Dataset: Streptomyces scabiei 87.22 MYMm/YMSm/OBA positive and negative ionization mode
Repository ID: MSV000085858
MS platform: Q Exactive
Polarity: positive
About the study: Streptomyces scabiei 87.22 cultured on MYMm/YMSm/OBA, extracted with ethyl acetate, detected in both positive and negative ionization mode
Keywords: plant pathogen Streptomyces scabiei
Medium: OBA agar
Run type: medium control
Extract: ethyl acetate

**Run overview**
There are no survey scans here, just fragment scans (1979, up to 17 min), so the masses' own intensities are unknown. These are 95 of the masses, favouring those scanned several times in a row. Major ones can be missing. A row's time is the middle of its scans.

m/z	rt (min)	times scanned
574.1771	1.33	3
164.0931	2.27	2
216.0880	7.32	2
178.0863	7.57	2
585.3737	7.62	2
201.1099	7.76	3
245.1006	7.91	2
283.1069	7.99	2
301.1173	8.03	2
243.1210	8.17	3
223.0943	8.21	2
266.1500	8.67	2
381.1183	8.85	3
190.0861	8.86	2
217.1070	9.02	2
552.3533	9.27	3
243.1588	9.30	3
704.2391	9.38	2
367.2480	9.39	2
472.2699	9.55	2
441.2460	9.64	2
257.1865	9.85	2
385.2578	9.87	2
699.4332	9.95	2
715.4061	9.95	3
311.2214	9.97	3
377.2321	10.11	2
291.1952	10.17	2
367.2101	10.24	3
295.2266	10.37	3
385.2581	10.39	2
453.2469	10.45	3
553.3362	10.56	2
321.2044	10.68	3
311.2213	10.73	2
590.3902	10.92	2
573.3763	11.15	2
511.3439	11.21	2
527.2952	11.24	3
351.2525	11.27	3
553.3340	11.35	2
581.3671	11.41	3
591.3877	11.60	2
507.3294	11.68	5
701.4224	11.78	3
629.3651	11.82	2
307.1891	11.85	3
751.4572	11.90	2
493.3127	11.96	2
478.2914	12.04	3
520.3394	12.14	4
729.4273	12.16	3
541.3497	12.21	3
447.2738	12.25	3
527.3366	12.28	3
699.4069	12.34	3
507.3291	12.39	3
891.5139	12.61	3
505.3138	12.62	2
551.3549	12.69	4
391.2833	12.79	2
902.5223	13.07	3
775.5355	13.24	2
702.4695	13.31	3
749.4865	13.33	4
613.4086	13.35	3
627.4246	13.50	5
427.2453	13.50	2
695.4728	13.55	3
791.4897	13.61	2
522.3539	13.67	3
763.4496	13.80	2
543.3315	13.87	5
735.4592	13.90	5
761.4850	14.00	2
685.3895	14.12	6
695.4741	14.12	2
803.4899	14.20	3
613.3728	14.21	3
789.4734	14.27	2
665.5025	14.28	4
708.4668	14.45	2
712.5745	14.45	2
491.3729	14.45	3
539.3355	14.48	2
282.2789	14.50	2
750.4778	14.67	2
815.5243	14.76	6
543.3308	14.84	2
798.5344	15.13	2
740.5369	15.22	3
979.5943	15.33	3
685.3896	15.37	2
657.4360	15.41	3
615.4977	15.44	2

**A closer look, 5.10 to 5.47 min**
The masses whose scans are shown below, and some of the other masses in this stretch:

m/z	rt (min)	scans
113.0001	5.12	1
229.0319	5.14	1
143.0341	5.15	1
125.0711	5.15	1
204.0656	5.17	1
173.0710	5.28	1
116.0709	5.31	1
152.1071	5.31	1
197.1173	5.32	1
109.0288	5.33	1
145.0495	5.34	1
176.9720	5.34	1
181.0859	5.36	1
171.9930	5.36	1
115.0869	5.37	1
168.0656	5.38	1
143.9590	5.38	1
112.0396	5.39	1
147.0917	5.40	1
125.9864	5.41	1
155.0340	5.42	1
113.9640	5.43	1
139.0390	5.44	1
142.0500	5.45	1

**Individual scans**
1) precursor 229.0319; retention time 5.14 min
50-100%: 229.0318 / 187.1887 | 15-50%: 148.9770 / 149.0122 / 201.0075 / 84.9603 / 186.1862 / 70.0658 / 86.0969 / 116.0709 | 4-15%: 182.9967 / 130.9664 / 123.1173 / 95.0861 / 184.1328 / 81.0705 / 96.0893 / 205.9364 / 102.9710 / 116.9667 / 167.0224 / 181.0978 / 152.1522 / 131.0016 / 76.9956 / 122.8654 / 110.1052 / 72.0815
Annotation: No formula scored well. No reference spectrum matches.

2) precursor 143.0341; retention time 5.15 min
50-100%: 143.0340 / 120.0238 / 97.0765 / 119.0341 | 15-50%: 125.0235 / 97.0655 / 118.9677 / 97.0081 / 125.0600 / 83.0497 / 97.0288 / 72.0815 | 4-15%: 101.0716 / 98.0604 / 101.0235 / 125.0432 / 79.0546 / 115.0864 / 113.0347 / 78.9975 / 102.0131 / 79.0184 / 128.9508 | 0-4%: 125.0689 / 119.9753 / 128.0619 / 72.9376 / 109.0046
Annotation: The ion is C6H7O4+.

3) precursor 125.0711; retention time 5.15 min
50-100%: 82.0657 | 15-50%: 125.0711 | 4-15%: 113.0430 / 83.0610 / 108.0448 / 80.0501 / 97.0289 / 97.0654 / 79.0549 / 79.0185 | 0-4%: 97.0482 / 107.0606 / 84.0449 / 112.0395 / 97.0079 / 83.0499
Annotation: The ion is C6H9N2O+.
Fragment ions: m/z 125.0711 C6H9N2O+ precursor; m/z 108.0448 C6H6NO+ (NH3 lost); m/z 83.0610 C4H7N2+ (C2H2O lost); m/z 82.0657 C5H8N+ (HNCO lost); m/z 80.0501 C5H6N+ (CH3NO lost); m/z 79.0185 C5H3O+ (CH6N2 lost)

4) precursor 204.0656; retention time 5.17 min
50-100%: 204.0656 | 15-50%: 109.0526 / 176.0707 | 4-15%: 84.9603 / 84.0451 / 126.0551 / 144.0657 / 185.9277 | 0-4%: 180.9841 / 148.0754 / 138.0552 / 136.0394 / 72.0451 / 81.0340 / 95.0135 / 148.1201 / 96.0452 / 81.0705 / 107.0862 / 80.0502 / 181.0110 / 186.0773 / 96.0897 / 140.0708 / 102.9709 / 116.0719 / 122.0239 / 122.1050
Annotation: Ion C11H10NO3+, likely [M+H]+ of C11H9NO3; structure open.
Fragment ions: m/z 204.0656 C11H10NO3+ precursor; m/z 176.0707 C10H10NO2+ (CO lost); m/z 148.0754 C9H10NO+ (C2O2 lost); m/z 138.0552 C7H8NO2+ (C4H2O lost); m/z 136.0394 C7H6NO2+ (C4H4O lost); m/z 109.0526 C6H7NO+•; m/z 96.0452 C5H6NO+; m/z 95.0135 C5H3O2+; m/z 84.0451 C4H6NO+; m/z 81.0340 C5H5O+; m/z 80.0502 C5H6N+; m/z 72.0451 C3H6NO+

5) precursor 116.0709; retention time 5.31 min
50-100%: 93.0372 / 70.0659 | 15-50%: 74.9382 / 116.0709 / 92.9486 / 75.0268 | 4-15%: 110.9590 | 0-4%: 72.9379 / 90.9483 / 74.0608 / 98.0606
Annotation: Ion C5H10NO2+, likely [M+H]+ of C5H9NO2; structure open. Much of the strong signal is not assigned to this ion.

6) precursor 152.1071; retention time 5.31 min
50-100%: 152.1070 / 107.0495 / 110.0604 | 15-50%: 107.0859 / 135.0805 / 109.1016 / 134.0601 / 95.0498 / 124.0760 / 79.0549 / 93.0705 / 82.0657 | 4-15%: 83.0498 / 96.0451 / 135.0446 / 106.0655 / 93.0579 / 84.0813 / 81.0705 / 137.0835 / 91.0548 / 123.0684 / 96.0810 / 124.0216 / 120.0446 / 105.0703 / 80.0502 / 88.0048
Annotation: The ion is C9H14NO+.
Fragment ions: m/z 152.1070 C9H14NO+ precursor; m/z 135.0805 C9H11O+ (NH3 lost); m/z 124.0760 C7H10NO+ (C2H4 lost); m/z 110.0604 C6H8NO+ (C3H6 lost); m/z 109.1016 C8H13+ (HNCO lost); m/z 107.0859 C8H11+ (CH3NO lost); m/z 107.0495 C7H7O+ (C2H7N lost); m/z 106.0655 C7H8N+ (C2H6O lost); m/z 105.0703 C8H9+ (CH5NO lost); m/z 96.0810 C6H10N+ (C3H4O lost); m/z 96.0451 C5H6NO+ (C4H8 lost); m/z 95.0498 C6H7O+ (C3H7N lost); m/z 93.0705 C7H9+ (C2H5NO lost); m/z 93.0579 C6H7N+•; m/z 91.0548 C7H7+ (C2H7NO lost); m/z 84.0813 C5H10N+ (C4H4O lost); m/z 83.0498 C5H7O+ (C4H7N lost); m/z 82.0657 C5H8N+ (C4H6O lost); m/z 81.0705 C6H9+ (C3H5NO lost); m/z 80.0502 C5H6N+ (C4H8O lost); m/z 79.0549 C6H7+ (C3H7NO lost)

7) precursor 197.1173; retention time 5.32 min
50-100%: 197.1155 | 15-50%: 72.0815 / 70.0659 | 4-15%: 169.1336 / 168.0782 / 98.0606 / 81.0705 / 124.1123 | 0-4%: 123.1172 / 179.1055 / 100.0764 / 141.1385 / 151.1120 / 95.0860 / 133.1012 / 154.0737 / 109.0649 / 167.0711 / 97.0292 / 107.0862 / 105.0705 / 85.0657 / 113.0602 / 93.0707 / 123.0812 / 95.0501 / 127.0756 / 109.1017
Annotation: Neutral losses: CH2O2 to 151.1120, CH2O2 + H2O to 133.1012, C2H2O3 to 123.1172. Fragments with one fitting formula: 167.0711 C9H11O3+, 151.1120 C10H15O+, 133.1012 C10H13+, 127.0756 C7H11O2+, 124.1123 C8H14N+, 123.1172 C9H15+, 113.0602 C6H9O2+, 109.0649 C7H9O+, 107.0862 C8H11+, 105.0705 C8H9+, 95.0860 C7H11+, 81.0705 C6H9+. No formula scored well. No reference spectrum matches.

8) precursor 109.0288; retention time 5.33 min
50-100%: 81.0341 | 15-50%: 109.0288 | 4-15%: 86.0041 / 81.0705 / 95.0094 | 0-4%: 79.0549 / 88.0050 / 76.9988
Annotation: The ion is C6H5O2+.
Fragment ions: m/z 109.0288 C6H5O2+ precursor; m/z 81.0341 C5H5O+ (CO lost)

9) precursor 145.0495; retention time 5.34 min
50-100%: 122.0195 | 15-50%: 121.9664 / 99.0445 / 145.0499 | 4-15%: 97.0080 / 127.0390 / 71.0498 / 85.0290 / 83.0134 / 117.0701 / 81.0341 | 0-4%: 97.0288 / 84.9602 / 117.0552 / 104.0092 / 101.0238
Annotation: The ion is C6H9O4+. Much of the strong signal is not assigned to this ion.

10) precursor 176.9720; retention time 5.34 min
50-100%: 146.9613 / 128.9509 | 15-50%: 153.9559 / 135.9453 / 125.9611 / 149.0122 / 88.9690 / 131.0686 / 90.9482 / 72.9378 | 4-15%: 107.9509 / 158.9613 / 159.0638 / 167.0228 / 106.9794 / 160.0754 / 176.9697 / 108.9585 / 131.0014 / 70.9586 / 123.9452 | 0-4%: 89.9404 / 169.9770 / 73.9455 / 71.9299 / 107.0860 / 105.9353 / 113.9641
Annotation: Reads as inorganic or metal-containing ion.

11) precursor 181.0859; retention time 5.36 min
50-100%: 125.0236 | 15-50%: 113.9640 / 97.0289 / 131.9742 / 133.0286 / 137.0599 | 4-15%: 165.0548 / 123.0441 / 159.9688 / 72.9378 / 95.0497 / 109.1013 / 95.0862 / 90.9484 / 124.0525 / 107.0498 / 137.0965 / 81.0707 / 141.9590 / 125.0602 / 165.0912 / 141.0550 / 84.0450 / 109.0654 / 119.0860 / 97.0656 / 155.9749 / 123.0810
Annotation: Ion C10H13O3+, likely [M+H]+ of C10H12O3; structure open.
Fragment ions: m/z 165.0548 C9H9O3+ (CH4 lost); m/z 141.0550 C7H9O3+ (C3H4 lost); m/z 137.0965 C9H13O+ (CO2 lost); m/z 137.0599 C8H9O2+ (C2H4O lost); m/z 133.0286 C8H5O2+; m/z 125.0602 C7H9O2+ (C3H4O lost); m/z 125.0236 C6H5O3+ (C4H8 lost); m/z 123.0810 C8H11O+ (C2H2O2 lost); m/z 123.0441 C7H7O2+ (C3H6O lost); m/z 119.0860 C9H11+ (CH2O3 lost); m/z 109.1013 C8H13+ (C2O3 lost); m/z 109.0654 C7H9O+ (C3H4O2 lost); m/z 107.0498 C7H7O+ (C3H6O2 lost); m/z 97.0656 C6H9O+ (C4H4O2 lost); m/z 97.0289 C5H5O2+ (C5H8O lost); m/z 95.0862 C7H11+ (C3H2O3 lost); m/z 95.0497 C6H7O+ (C4H6O2 lost); m/z 81.0707 C6H9+

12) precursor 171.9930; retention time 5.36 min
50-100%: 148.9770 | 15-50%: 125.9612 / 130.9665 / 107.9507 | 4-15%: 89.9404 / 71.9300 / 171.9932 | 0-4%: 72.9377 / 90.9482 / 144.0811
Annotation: Reads as inorganic or metal-containing ion.

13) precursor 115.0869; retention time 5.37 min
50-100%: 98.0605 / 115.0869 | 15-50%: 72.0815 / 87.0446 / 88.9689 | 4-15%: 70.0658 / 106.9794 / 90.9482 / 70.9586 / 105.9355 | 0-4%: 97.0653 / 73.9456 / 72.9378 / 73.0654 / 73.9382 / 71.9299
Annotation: Ion C5H11N2O+, likely [M+H]+ of C5H10N2O; structure open.
Candidates for C5H10N2O [M+H]+, with the chance of each: 1,3-diazepan-2-one, O=C1NCCCCN1 (0.16); pyrrolidine-1-carboxamide, NC(=O)N1CCCC1 (0.08); none of these (0.76)
Fragment ions: m/z 115.0869 C5H11N2O+ precursor; m/z 98.0605 C5H8NO+ (NH3 lost); m/z 72.0815 C4H10N+ (HNCO lost); m/z 70.0658 C4H8N+ (CH3NO lost)

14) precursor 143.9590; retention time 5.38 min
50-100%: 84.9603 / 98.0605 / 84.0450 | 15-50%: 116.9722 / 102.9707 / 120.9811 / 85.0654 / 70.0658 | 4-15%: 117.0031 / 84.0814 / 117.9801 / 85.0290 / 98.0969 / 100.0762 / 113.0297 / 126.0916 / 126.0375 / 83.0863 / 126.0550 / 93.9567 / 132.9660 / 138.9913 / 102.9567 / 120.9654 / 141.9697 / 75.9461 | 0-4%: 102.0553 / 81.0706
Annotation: No formula scored well. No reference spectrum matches.

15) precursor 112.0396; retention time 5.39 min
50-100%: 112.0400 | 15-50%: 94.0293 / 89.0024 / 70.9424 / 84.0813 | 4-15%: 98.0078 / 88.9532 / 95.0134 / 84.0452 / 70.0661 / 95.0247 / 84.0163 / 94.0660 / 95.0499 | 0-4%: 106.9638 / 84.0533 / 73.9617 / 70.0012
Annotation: Ion C5H6NO2+, likely [M+H]+ of C5H5NO2; structure open.

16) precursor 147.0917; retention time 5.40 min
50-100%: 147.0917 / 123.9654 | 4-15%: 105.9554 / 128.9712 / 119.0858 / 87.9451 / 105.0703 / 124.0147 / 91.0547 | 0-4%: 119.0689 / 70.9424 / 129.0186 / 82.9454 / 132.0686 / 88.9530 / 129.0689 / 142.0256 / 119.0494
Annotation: Best ion formula, uncertain: C9H11N2+. This spectrum alone may not be enough to confirm it.

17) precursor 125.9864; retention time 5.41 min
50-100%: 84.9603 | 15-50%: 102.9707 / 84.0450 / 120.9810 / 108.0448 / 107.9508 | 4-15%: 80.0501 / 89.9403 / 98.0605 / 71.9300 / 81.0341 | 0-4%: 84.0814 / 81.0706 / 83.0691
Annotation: Probably not a sample metabolite as such: calcium adduct ion, CaC3H4NO2+.

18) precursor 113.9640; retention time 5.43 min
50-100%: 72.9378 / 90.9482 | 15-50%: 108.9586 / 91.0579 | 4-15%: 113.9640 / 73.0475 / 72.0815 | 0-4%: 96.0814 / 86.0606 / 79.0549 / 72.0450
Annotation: Probably not a sample metabolite as such: iron adduct ion, FeC2H4NO+.

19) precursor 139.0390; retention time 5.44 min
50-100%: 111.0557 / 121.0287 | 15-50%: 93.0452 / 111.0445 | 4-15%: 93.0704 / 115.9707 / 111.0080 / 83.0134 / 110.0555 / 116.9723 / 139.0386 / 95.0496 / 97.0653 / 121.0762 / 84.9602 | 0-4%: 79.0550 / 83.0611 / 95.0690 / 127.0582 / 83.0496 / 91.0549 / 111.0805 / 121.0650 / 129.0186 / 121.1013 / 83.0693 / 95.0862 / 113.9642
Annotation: Ion C7H7O3+, likely [M+H]+ of C7H6O3; structure open.

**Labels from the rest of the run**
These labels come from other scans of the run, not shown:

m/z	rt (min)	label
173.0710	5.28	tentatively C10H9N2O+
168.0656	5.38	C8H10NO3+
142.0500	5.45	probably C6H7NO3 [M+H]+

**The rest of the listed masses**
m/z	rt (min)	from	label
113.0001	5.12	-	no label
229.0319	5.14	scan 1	no label
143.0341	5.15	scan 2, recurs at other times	probably C6H7O4+ (perhaps background, or a peak's tail)
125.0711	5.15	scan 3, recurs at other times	C6H9N2O+ (perhaps background, or a peak's tail)
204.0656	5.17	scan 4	probably C11H9NO3 [M+H]+
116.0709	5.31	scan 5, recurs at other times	probably C5H9NO2 [M+H]+ (the spectrum may be mixed) (perhaps background, or a peak's tail)
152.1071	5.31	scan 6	C9H14NO+
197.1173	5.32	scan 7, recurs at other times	no label (perhaps background, or a peak's tail)
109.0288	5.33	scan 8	C6H5O2+
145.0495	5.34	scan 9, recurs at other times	probably C6H9O4+ (the spectrum may be mixed) (perhaps background, or a peak's tail)
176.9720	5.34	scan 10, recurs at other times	probably an inorganic or metal-containing ion (perhaps background, or a peak's tail)
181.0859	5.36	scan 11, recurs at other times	probably C10H12O3 [M+H]+ (perhaps background, or a peak's tail)
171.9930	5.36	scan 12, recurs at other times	probably an inorganic or metal-containing ion (perhaps background, or a peak's tail)
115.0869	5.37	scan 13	probably C5H10N2O [M+H]+
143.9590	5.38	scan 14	no label
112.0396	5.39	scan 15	probably C5H5NO2 [M+H]+
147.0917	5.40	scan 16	tentatively C9H11N2+
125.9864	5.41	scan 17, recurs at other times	probably a calcium adduct ion (perhaps background, or a peak's tail)
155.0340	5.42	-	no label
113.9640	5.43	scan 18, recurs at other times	probably an iron adduct ion (perhaps background, or a peak's tail)
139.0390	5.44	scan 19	probably C7H6O3 [M+H]+